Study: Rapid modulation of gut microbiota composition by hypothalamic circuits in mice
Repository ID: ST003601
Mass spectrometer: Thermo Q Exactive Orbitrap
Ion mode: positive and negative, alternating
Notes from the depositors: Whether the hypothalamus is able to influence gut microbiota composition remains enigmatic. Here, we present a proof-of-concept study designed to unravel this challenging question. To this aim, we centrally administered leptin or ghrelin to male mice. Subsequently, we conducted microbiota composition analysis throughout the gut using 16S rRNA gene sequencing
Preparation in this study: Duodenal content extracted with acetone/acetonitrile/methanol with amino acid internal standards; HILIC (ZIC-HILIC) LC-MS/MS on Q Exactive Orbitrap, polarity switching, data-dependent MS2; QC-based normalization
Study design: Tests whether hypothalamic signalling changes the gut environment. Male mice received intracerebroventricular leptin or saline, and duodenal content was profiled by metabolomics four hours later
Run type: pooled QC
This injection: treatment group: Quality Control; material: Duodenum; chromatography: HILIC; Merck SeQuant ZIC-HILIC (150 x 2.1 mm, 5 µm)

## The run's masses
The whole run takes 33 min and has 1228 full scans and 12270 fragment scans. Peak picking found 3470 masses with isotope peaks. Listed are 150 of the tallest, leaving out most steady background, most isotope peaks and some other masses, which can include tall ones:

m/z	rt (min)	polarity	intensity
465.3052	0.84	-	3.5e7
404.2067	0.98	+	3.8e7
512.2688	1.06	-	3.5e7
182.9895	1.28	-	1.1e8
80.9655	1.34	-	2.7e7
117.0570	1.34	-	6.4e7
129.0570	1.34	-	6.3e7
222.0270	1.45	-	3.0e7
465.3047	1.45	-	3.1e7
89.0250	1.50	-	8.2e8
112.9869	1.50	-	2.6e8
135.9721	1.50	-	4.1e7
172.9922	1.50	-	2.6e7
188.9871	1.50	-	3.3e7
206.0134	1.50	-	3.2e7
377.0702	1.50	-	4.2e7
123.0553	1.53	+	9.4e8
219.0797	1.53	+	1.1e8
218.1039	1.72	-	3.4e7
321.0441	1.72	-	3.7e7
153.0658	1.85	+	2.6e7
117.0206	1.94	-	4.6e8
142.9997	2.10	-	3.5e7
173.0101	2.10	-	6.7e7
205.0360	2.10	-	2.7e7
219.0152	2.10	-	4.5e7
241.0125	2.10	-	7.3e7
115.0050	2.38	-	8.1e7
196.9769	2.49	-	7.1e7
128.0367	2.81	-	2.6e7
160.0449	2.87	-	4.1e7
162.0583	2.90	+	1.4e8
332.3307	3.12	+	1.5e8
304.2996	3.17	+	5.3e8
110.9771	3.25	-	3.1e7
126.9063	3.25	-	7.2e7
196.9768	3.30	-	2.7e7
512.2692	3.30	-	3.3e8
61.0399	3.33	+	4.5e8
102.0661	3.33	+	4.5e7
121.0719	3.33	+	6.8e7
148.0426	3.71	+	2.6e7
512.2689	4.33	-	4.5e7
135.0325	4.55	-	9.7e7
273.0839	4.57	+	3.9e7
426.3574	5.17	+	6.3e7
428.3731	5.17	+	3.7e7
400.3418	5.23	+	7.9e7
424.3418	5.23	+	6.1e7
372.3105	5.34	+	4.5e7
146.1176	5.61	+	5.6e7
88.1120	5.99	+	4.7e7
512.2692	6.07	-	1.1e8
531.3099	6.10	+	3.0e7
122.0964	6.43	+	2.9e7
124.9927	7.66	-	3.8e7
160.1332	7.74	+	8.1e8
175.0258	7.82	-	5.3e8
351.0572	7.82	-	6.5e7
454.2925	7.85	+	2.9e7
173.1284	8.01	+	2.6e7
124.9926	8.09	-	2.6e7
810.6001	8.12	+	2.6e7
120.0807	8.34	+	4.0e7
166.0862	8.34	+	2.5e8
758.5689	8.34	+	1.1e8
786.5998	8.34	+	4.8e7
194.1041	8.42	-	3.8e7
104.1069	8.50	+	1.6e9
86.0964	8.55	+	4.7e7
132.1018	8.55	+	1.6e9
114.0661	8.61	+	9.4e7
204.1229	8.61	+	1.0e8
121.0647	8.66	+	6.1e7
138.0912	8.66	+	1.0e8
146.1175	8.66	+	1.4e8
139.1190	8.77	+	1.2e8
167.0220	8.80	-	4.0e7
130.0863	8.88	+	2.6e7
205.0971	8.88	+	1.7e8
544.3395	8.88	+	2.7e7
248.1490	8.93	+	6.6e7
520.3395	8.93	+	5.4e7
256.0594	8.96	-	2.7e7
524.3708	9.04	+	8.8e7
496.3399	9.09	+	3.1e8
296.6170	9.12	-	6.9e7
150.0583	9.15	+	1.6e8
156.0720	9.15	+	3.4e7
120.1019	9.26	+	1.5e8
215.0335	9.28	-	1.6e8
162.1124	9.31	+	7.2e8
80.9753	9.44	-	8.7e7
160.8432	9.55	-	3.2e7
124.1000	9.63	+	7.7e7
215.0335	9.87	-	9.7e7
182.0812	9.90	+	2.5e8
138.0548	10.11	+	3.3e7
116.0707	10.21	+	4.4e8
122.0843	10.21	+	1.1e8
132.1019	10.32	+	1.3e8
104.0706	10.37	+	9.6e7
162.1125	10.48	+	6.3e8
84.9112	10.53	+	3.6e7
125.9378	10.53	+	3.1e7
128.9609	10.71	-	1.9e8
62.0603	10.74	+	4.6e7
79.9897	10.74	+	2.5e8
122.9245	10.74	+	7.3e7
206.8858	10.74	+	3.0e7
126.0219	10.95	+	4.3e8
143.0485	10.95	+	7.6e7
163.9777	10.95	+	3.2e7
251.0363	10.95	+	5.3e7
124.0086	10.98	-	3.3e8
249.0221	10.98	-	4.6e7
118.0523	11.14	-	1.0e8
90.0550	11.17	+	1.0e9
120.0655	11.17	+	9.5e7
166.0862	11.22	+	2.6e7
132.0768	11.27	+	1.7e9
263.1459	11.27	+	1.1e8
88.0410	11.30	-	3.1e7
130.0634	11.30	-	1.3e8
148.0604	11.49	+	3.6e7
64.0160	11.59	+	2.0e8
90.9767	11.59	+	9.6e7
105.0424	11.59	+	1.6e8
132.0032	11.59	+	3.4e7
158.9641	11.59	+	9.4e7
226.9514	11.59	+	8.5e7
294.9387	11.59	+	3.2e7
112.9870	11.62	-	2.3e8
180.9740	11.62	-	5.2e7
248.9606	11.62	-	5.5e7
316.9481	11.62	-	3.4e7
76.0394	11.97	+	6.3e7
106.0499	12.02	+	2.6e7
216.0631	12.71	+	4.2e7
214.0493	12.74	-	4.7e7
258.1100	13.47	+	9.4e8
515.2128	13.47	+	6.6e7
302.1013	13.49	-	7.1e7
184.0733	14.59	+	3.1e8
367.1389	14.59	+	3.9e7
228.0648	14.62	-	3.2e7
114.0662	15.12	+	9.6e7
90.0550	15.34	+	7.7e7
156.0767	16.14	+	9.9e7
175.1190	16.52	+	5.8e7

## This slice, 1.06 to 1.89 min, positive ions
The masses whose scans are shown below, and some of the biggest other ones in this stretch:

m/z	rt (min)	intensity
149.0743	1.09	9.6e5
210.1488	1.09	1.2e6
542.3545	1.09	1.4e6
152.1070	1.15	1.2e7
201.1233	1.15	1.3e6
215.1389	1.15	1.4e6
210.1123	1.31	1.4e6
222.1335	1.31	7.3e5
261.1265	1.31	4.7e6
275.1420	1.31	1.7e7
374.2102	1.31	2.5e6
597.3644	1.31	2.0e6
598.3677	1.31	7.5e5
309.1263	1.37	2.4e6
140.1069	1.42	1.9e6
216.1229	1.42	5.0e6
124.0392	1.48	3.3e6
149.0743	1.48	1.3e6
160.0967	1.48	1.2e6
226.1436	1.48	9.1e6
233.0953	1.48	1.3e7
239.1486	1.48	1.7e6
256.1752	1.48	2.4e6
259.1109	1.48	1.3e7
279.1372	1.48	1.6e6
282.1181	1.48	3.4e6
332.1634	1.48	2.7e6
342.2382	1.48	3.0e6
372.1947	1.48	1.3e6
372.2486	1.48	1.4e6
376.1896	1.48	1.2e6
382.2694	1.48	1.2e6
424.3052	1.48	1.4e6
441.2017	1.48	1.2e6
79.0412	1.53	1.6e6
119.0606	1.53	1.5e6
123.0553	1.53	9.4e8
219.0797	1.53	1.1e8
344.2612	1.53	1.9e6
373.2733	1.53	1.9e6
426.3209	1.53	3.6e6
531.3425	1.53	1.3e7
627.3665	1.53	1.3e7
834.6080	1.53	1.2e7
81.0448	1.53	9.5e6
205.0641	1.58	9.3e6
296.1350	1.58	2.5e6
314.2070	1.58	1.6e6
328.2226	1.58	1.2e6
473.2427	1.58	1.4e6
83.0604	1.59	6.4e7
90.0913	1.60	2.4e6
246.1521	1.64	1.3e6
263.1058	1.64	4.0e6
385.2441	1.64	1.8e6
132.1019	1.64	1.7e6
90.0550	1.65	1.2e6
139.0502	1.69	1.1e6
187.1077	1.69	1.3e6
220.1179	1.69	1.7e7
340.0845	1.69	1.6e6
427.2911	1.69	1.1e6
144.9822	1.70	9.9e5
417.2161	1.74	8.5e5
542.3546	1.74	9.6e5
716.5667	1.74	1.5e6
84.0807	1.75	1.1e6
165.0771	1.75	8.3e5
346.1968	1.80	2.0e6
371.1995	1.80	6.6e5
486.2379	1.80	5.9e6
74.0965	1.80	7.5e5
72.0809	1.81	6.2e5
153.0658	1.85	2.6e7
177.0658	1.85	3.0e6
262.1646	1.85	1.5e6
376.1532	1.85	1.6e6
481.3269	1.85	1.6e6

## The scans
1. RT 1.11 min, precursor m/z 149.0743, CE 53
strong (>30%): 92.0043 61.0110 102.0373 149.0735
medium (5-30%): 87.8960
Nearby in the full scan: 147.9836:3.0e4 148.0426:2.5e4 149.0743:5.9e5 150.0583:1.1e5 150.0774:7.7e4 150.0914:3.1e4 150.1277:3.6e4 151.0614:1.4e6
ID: C5H13N2OS+; most likely C5H12N2OS as [M+H]+. No structure assigned.
Assigned peaks: m/z 61.0110 C2H5S+ (loss of C3H8N2O); m/z 102.0373 C4H8NS+ (loss of CH5NO); m/z 149.0735 precursor
Possible structures for C5H12N2OS [M+H]+ (probability): 3-amino-N-(2-sulfanylethyl)propanamide, NCCC(=O)NCCS (19%); none of these (81%)

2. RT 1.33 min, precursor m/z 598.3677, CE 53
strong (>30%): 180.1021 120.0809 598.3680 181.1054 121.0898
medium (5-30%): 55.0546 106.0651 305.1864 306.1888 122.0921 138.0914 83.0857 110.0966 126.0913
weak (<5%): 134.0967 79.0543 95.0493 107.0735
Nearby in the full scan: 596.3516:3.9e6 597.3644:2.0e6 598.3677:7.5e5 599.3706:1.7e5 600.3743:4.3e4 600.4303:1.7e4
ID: Small ions: 138.0914 C8H12NO+, 126.0913 C7H12NO+, 120.0809 C8H10N+, 110.0966 C7H12N+, 106.0651 C7H8N+, 83.0857 C6H11+, 55.0546 C4H7+. Often a marker: 120.0809 (phenylalanine immonium); isomers are possible. No confident formula. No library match.

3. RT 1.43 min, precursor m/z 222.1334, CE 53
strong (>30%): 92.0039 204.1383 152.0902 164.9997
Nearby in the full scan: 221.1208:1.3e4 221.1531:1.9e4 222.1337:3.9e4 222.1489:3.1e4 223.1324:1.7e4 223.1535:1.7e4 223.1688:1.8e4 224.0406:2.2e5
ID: Ion formula probably C9H20NO5+. This scan alone may not settle the call. Much of the strong signal is not assigned to this ion.

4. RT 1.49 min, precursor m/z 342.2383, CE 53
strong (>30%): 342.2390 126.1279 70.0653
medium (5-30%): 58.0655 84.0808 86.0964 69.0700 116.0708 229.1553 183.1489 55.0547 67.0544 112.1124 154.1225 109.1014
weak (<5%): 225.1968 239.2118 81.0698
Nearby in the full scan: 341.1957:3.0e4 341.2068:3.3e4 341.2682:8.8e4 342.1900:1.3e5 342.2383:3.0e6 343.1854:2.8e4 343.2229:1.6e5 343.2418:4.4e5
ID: Tentative formulas, best first: C17H32N3O4+, score 0.67. If right, neutral C17H31N3O4, [M+H]+. If C17H32N3O4+: peaks explained: 239.2118 C14H27N2O+, 229.1553 C11H21N2O3+, 225.1968 C13H25N2O+, 183.1489 C10H19N2O+, 154.1225 C9H16NO+, 126.1279 C8H16N+, 116.0708 C5H10NO2+, 112.1124 C7H14N+, 109.1014 C8H13+, 86.0964 C5H12N+, 84.0808 C5H10N+, 81.0698 C6H9+, 70.0653 C4H8N+, 69.0700 C5H9+, 67.0544 C5H7+, 58.0655 C3H8N+, 55.0547 C4H7+. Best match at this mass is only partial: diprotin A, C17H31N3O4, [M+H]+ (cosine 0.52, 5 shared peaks).

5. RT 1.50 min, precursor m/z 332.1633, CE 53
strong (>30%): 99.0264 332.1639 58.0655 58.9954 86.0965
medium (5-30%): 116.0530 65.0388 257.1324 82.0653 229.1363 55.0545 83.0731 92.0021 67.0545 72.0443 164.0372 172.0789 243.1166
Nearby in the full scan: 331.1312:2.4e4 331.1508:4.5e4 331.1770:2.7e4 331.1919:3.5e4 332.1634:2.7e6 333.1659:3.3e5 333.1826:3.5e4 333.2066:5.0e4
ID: Neutral losses: C2H5NO2 to 257.1324. Small ions: 86.0965 C5H12N+, 82.0653 C5H8N+, 72.0443 C3H6NO+, 67.0545 C5H7+, 65.0388 C5H5+, 58.0655 C3H8N+, 55.0545 C4H7+. Often a marker: 86.0965 (leucine or isoleucine immonium); isomers are possible. Tentative formulas, best first: C14H26N3O4S+, score 0.42. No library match.

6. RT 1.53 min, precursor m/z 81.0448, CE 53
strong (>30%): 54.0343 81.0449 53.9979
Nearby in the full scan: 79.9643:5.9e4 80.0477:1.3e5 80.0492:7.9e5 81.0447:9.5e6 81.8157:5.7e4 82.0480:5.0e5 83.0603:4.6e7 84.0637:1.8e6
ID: C4H5N2+; most likely C4H4N2 as [M+H]+. No structure assigned.
Assigned peaks: m/z 54.0343 C3H4N+ (loss of HCN); m/z 81.0449 precursor
Possible structures for C4H4N2 [M+H]+ (probability): Pyrimidine, c1cncnc1 (29%); Pyridazine, c1ccnnc1 (7%); Pyrazine, c1cnccn1 (7%); none of these (57%)

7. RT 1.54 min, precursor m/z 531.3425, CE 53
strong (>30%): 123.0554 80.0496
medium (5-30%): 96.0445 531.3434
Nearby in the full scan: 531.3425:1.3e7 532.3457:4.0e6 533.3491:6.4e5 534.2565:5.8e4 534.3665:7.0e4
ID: Tentative formulas, best first: C30H47N2O6+, score 0.88. If C30H47N2O6+: assigned ions: 123.0554 C6H7N2O+, 96.0445 C5H6NO+, 80.0496 C5H6N+. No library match.

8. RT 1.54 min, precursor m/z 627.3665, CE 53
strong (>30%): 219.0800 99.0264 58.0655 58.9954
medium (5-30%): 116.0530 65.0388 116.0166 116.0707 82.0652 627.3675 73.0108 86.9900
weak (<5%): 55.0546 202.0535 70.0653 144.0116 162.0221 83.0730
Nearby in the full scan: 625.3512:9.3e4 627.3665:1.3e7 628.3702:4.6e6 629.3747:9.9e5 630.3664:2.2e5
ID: Small ions: 116.0707 C5H10NO2+, 82.0652 C5H8N+, 65.0388 C5H5+, 58.0655 C3H8N+. No confident formula. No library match.

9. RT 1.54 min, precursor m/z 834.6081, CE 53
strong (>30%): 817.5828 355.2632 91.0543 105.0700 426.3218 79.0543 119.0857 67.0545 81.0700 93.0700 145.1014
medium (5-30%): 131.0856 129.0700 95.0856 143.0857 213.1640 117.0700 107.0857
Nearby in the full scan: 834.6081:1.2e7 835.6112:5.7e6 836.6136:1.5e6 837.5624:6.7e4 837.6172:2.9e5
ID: Likely cholic acid, CC(CCC(=O)O)C1CCC2C3C(O)CC4CC(O)CCC4(C)C3CC(O)C12C or a close isomer (C24H40O5, [2M+NH4]+). This ion alone may not settle the call.
Assigned peaks: m/z 67.0545 C5H7+; m/z 79.0543 C6H7+; m/z 81.0700 C6H9+; m/z 91.0543 C7H7+; m/z 93.0700 C7H9+; m/z 95.0856 C7H11+; m/z 105.0700 C8H9+; m/z 107.0857 C8H11+; m/z 117.0700 C9H9+; m/z 119.0857 C9H11+; m/z 129.0700 C10H9+; m/z 131.0856 C10H11+; m/z 143.0857 C11H11+; m/z 145.1014 C11H13+; m/z 213.1640 C16H21+; m/z 355.2632 C24H35O2+; m/z 426.3218 C24H44NO5+; m/z 817.5828 C48H81O10+ (loss of NH3)

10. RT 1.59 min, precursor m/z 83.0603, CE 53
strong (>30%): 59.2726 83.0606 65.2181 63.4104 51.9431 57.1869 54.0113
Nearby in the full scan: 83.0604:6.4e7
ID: Composition C4H7N2+; not identified further. This scan alone may not settle the call. Much of the strong signal is not assigned to this ion.

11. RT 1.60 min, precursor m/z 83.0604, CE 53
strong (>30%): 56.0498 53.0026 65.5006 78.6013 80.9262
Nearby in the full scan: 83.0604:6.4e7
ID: C4H7N2+; most likely C4H6N2 as [M+H]+. No structure assigned. Much of the strong signal is not assigned to this ion.

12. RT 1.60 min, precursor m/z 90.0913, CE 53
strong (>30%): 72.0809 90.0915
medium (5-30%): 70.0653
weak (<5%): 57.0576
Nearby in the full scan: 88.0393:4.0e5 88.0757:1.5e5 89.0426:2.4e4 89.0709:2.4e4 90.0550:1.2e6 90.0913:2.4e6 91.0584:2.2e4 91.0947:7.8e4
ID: Likely Dimethylethanolamine, CN(C)CCO (C4H11NO, [M+H]+).
Assigned peaks: m/z 72.0809 C4H10N+ (loss of H2O); m/z 90.0915 precursor
Possible structures for C4H11NO [M+H]+ (probability): Dimethylethanolamine, CN(C)CCO (77%); none of these (23%)

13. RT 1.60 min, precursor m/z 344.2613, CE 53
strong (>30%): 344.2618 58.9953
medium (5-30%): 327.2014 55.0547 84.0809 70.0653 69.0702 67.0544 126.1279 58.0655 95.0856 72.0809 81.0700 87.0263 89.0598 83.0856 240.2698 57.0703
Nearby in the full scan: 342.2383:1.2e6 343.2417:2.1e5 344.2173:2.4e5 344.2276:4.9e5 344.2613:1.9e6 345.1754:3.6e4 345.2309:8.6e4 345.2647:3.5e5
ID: Small ions: 126.1279 C8H16N+, 95.0856 C7H11+, 89.0598 C4H9O2+, 84.0809 C5H10N+, 83.0856 C6H11+, 81.0700 C6H9+, 72.0809 C4H10N+, 70.0653 C4H8N+, 69.0702 C5H9+, 67.0544 C5H7+, 58.0655 C3H8N+, 57.0703 C4H9+, 55.0547 C4H7+. Often a marker: 89.0598 (polyethylene glycol unit), 84.0809 (lysine or pipecolate immonium), 70.0653 (proline immonium); isomers are possible. No confident formula. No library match.

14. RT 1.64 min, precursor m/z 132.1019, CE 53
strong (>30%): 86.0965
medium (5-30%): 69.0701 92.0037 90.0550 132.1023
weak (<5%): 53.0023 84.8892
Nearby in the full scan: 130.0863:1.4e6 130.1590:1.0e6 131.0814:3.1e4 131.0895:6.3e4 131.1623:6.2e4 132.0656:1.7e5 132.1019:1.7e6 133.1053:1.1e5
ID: [M+H]+ of C6H13NO2; a weak lead is Leucine, CC(C)CC(N)C(=O)O or something close to it.
Assigned peaks: m/z 53.0023 C3HO+; m/z 69.0701 C5H9+ (loss of CH5NO2); m/z 86.0965 C5H12N+ (loss of CH2O2); m/z 90.0550 C3H8NO2+ (loss of C3H6); m/z 132.1023 precursor

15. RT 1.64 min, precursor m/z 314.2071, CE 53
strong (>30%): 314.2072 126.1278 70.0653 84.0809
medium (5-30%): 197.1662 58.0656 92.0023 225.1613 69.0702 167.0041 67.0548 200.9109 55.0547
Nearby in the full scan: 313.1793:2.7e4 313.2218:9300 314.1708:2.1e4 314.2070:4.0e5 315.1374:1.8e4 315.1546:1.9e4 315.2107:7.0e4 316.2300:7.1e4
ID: Tentative formulas, best first: C15H28N3O4+, score 0.73. If right, neutral C15H27N3O4, [M+H]+. If C15H28N3O4+: fragment formulas: 126.1278 C8H16N+, 84.0809 C5H10N+, 70.0653 C4H8N+, 69.0702 C5H9+, 67.0548 C5H7+, 58.0656 C3H8N+, 55.0547 C4H7+. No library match.

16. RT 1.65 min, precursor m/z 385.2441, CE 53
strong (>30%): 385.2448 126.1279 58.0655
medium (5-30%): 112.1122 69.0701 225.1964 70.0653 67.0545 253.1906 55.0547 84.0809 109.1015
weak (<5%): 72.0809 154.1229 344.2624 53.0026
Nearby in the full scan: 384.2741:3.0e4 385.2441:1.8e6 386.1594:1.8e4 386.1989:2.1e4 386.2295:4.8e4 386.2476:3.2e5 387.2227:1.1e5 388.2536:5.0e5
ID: Tentative formulas, best first: C18H33N4O5+, score 0.73. If right, neutral C18H32N4O5, [M+H]+. If C18H33N4O5+: peaks explained: 253.1906 C14H25N2O2+, 225.1964 C13H25N2O+, 154.1229 C9H16NO+, 126.1279 C8H16N+, 112.1122 C7H14N+, 109.1015 C8H13+, 84.0809 C5H10N+, 72.0809 C4H10N+, 70.0653 C4H8N+, 69.0701 C5H9+, 67.0545 C5H7+, 58.0655 C3H8N+, 55.0547 C4H7+. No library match.

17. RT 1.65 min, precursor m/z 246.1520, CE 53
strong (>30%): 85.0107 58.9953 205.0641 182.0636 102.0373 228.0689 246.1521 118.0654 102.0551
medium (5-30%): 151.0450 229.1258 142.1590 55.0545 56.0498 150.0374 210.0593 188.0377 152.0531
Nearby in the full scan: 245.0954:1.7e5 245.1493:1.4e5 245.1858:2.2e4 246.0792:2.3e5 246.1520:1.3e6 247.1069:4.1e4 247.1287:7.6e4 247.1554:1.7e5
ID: [M+H]+ of C12H23NO2S; best candidate, uncertain: 2-octyl-1,3-thiazolidine-4-carboxylic acid, CCCCCCCCC1NC(C(=O)O)CS1.
Assigned peaks: m/z 55.0545 C4H7+ (loss of C8H17NO2S); m/z 56.0498 C3H6N+ (loss of C9H18O2S); m/z 58.9953 C2H3S+ (loss of C10H21NO2); m/z 85.0107 C4H5S+ (loss of C8H19NO2); m/z 102.0373 C4H8NS+ (loss of C8H16O2); m/z 102.0551 C4H8NO2+ (loss of C8H16S); m/z 118.0654 C8H8N+; m/z 142.1590 C9H20N+ (loss of C3H4O2S); m/z 229.1258 C12H21O2S+ (loss of NH3); m/z 246.1521 precursor
Possible structures for C12H23NO2S [M+H]+ (probability): 2-octyl-1,3-thiazolidine-4-carboxylic acid, CCCCCCCCC1NC(C(=O)O)CS1 (56%); none of these (44%)

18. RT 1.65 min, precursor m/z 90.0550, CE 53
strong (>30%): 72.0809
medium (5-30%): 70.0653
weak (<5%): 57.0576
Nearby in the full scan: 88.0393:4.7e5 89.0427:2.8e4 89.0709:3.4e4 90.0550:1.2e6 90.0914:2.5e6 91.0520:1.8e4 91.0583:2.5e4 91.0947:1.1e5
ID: Composition C3H8NO2+; not identified further. Much of the strong signal is not assigned to this ion. The spectrum may be mixed.

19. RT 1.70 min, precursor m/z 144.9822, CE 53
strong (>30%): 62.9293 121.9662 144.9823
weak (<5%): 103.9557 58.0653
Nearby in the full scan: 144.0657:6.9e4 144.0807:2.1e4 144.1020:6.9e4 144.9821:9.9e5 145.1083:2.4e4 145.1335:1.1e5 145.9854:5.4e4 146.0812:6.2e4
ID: Reads as inorganic or metal-containing ion.

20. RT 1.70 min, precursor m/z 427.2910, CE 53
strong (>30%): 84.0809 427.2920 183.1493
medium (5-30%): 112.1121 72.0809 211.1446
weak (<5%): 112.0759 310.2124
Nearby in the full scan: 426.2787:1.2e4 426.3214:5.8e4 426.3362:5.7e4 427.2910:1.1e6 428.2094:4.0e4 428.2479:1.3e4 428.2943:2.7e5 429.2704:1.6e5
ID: Tentative formulas, best first: C21H39N4O5+, score 0.85. If right, neutral C21H38N4O5, [M+H]+. If C21H39N4O5+: fragments: 211.1446 C11H19N2O2+, 183.1493 C10H19N2O+, 112.1121 C7H14N+, 112.0759 C6H10NO+, 84.0809 C5H10N+, 72.0809 C4H10N+. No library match.

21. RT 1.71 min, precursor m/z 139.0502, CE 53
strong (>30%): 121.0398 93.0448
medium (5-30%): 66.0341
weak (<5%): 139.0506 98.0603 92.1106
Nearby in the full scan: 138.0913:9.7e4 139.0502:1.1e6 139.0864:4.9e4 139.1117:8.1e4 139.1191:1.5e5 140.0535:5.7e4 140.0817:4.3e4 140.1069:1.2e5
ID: Likely Urocanic acid, O=C(O)C=Cc1cnc[nH]1 or a close isomer (C6H6N2O2, [M+H]+). Class: Azoles.
Assigned peaks: m/z 66.0341 C4H4N+ (loss of C2H3NO2); m/z 93.0448 C5H5N2+ (loss of CH2O2); m/z 121.0398 C6H5N2O+ (loss of H2O); m/z 139.0506 precursor
Possible structures for C6H6N2O2 [M+H]+ (probability): Urocanic acid, O=C(O)C=Cc1cnc[nH]1 (39%); none of these (61%)

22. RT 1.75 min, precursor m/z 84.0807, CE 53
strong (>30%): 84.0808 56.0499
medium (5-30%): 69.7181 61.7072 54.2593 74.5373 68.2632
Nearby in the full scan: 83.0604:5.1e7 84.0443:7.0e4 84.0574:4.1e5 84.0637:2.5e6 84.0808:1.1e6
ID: Composition C5H10N+; not identified further. This scan alone may not settle the call. The spectrum may be mixed.

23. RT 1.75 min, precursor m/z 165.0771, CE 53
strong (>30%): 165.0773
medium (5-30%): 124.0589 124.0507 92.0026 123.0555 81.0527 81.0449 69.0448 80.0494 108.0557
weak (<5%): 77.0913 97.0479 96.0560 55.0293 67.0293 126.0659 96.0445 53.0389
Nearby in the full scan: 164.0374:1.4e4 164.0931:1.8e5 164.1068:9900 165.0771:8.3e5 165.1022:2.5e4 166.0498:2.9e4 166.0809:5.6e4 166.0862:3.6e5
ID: Composition C7H9N4O+; not identified further.
Assigned peaks: m/z 53.0389 C4H5+ (loss of C3H4N4O); m/z 55.0293 C2H3N2+ (loss of C5H6N2O); m/z 67.0293 C3H3N2+ (loss of C4H6N2O); m/z 69.0448 C3H5N2+ (loss of C4H4N2O); m/z 80.0494 C5H6N+ (loss of C2H3N3O); m/z 81.0449 C4H5N2+ (loss of C3H4N2O); m/z 96.0445 C5H6NO+ (loss of C2H3N3); m/z 96.0560 C4H6N3+ (loss of C3H3NO); m/z 108.0557 C5H6N3+ (loss of C2H3NO); m/z 123.0555 C6H7N2O+ (loss of CH2N2); m/z 124.0507 C5H6N3O+ (loss of C2H3N); m/z 165.0773 precursor

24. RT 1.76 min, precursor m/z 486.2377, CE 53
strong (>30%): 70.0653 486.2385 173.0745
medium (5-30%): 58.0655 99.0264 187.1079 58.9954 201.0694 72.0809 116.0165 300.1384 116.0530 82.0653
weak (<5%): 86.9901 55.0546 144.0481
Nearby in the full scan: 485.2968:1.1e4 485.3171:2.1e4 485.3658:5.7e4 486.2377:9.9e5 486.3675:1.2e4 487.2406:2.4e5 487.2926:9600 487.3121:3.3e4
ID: Small ions: 82.0653 C5H8N+, 72.0809 C4H10N+, 70.0653 C4H8N+, 58.0655 C3H8N+. Often a marker: 70.0653 (proline immonium); isomers are possible. No confident formula. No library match.

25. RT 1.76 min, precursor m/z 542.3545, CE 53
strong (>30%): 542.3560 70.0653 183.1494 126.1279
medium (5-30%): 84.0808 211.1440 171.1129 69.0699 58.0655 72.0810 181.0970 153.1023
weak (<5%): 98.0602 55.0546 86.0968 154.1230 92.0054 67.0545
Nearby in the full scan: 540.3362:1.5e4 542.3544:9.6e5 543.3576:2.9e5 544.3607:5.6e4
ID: Ion formula probably C26H48N5O7+.
Assigned peaks: m/z 55.0546 C4H7+; m/z 58.0655 C3H8N+; m/z 69.0699 C5H9+; m/z 70.0653 C4H8N+; m/z 72.0810 C4H10N+; m/z 84.0808 C5H10N+; m/z 86.0968 C5H12N+; m/z 98.0602 C5H8NO+; m/z 126.1279 C8H16N+; m/z 153.1023 C8H13N2O+; m/z 154.1230 C9H16NO+; m/z 171.1129 C8H15N2O2+; m/z 181.0970 C9H13N2O2+; m/z 183.1494 C10H19N2O+; m/z 211.1440 C11H19N2O2+; m/z 542.3560 precursor

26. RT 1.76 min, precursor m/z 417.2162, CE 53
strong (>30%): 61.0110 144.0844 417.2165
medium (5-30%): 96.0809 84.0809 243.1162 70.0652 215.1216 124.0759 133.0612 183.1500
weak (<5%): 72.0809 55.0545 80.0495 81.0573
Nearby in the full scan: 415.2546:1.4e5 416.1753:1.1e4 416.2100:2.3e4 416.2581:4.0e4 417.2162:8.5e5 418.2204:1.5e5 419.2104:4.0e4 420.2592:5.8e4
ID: Ion formula probably C18H33N4O5S+. This spectrum alone may not be enough to confirm it.
Assigned peaks: m/z 61.0110 C2H5S+; m/z 70.0652 C4H8N+; m/z 84.0809 C5H10N+; m/z 96.0809 C6H10N+; m/z 124.0759 C7H10NO+; m/z 133.0612 C4H9N2O3+; m/z 144.0844 C7H14NS+; m/z 183.1500 C10H19N2O+; m/z 215.1216 C10H19N2OS+; m/z 243.1162 C11H19N2O2S+ (loss of C7H14N2O3); m/z 417.2165 precursor

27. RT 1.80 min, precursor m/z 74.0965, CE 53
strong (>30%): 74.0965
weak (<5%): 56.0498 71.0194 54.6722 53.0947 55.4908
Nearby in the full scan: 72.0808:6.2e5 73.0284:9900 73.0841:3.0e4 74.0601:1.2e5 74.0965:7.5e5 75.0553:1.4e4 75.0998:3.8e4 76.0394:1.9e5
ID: Composition C4H12N+; not identified further. This scan alone may not settle the call.

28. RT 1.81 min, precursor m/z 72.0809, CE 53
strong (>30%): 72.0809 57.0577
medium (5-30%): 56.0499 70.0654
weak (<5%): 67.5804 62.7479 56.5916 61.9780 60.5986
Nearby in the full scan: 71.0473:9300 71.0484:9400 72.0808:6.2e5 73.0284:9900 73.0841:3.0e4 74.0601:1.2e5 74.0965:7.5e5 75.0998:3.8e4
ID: Composition C4H10N+; not identified further. May be an in-source fragment.
Assigned peaks: m/z 56.0499 C3H6N+ (loss of CH4); m/z 72.0809 precursor

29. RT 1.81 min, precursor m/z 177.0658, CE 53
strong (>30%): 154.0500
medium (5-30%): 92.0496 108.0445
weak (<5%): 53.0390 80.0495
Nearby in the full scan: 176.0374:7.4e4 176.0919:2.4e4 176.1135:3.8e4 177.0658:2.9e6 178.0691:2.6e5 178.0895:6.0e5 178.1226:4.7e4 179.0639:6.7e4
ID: C9H9N2O2+; most likely C9H8N2O2 as [M+H]+. No structure assigned. Much of the strong signal is not assigned to this ion.

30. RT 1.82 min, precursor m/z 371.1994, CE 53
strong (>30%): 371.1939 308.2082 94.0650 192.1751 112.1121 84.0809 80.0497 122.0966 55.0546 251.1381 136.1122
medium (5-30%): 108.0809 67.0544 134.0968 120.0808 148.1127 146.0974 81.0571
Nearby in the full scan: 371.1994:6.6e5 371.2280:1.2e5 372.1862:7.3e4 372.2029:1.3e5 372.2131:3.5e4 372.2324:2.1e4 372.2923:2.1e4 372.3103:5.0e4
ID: Small ions: 136.1122 C9H14N+, 134.0968 C9H12N+, 122.0966 C8H12N+, 120.0808 C8H10N+, 112.1121 C7H14N+, 108.0809 C7H10N+, 94.0650 C6H8N+, 84.0809 C5H10N+, 80.0497 C5H6N+, 67.0544 C5H7+, 55.0546 C4H7+. Often a marker: 120.0808 (phenylalanine immonium), 84.0809 (lysine or pipecolate immonium); isomers are possible. No confident formula. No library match.

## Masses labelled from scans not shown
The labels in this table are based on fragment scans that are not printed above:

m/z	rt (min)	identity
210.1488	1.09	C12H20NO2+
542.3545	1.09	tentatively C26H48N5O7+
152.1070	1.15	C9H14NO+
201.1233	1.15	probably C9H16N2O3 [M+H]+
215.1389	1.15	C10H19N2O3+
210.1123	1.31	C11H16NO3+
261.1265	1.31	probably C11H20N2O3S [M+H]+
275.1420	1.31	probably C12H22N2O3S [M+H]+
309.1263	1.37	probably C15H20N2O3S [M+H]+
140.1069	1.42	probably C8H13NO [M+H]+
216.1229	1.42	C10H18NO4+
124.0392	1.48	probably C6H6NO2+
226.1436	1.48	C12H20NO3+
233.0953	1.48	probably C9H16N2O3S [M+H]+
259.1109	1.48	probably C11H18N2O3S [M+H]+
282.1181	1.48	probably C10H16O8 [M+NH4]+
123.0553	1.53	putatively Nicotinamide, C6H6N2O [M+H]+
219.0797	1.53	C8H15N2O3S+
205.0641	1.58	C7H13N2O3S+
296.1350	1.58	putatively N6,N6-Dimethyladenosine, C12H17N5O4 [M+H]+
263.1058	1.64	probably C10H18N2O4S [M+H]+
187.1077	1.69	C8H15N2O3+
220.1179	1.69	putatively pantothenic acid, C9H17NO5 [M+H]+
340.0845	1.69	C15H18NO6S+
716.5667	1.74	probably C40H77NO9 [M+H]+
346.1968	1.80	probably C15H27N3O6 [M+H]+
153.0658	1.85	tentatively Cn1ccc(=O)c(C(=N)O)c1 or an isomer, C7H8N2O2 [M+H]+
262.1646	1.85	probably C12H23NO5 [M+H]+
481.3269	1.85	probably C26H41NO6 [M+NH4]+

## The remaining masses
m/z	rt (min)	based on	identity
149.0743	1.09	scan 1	probably C5H12N2OS [M+H]+
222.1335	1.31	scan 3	tentatively C9H20NO5+ (the spectrum may be mixed)
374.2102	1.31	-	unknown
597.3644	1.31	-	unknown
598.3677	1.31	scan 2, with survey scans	probably an isotope peak of 597.3644
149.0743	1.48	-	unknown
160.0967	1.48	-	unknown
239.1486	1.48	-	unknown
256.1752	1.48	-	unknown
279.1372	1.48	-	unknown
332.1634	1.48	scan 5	unknown
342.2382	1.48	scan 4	unknown
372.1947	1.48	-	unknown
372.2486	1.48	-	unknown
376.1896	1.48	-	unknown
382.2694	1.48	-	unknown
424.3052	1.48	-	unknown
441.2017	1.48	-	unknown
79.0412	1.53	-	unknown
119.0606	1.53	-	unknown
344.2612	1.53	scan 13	unknown
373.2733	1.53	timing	probably [M+H-2H2O]+ of the molecule that gives 834.6080 (likely cholic acid or an isomer)
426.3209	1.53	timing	probably [M+NH4]+ of the molecule that gives 834.6080 (likely cholic acid or an isomer)
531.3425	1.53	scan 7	unknown
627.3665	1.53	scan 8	unknown
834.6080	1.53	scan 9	likely cholic acid or an isomer, C24H40O5 [2M+NH4]+
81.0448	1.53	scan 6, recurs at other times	probably C4H4N2 [M+H]+ (perhaps background, or a peak's tail)
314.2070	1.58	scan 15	unknown
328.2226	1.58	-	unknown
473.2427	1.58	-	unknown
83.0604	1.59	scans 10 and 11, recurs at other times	probably C4H6N2 [M+H]+ (the spectrum may be mixed) (perhaps background, or a peak's tail)
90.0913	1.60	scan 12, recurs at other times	likely Dimethylethanolamine, C4H11NO [M+H]+ (perhaps background, or a peak's tail)
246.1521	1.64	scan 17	tentatively 2-octyl-1,3-thiazolidine-4-carboxylic acid, C12H23NO2S [M+H]+
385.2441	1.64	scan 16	unknown
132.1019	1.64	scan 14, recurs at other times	tentatively Leucine or an isomer, C6H13NO2 [M+H]+ (perhaps background, or a peak's tail)
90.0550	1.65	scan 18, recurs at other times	probably C3H8NO2+ (the spectrum may be mixed) (perhaps background, or a peak's tail)
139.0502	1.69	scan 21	likely Urocanic acid or an isomer, C6H6N2O2 [M+H]+
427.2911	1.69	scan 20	unknown
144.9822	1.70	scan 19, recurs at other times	probably an inorganic or metal-containing ion (perhaps background, or a peak's tail)
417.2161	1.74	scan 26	tentatively C18H33N4O5S+
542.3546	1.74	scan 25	tentatively C26H48N5O7+
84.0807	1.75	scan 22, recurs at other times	probably C5H10N+ (the spectrum may be mixed) (perhaps background, or a peak's tail)
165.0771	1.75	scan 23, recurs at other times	C7H9N4O+ (perhaps background, or a peak's tail)
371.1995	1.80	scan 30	unknown
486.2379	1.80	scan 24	unknown
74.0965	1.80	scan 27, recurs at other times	probably C4H12N+ (perhaps background, or a peak's tail)
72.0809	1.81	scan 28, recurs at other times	C4H10N+ (perhaps background, or a peak's tail)
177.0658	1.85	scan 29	probably C9H8N2O2 [M+H]+ (the spectrum may be mixed)
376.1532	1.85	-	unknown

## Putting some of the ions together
- At 1.53 min, 3 masses probably come from one molecule, likely cholic acid or an isomer (C24H40O5): 834.6080 [2M+NH4]+, 426.3209 [M+NH4]+ and 373.2733 [M+H-2H2O]+.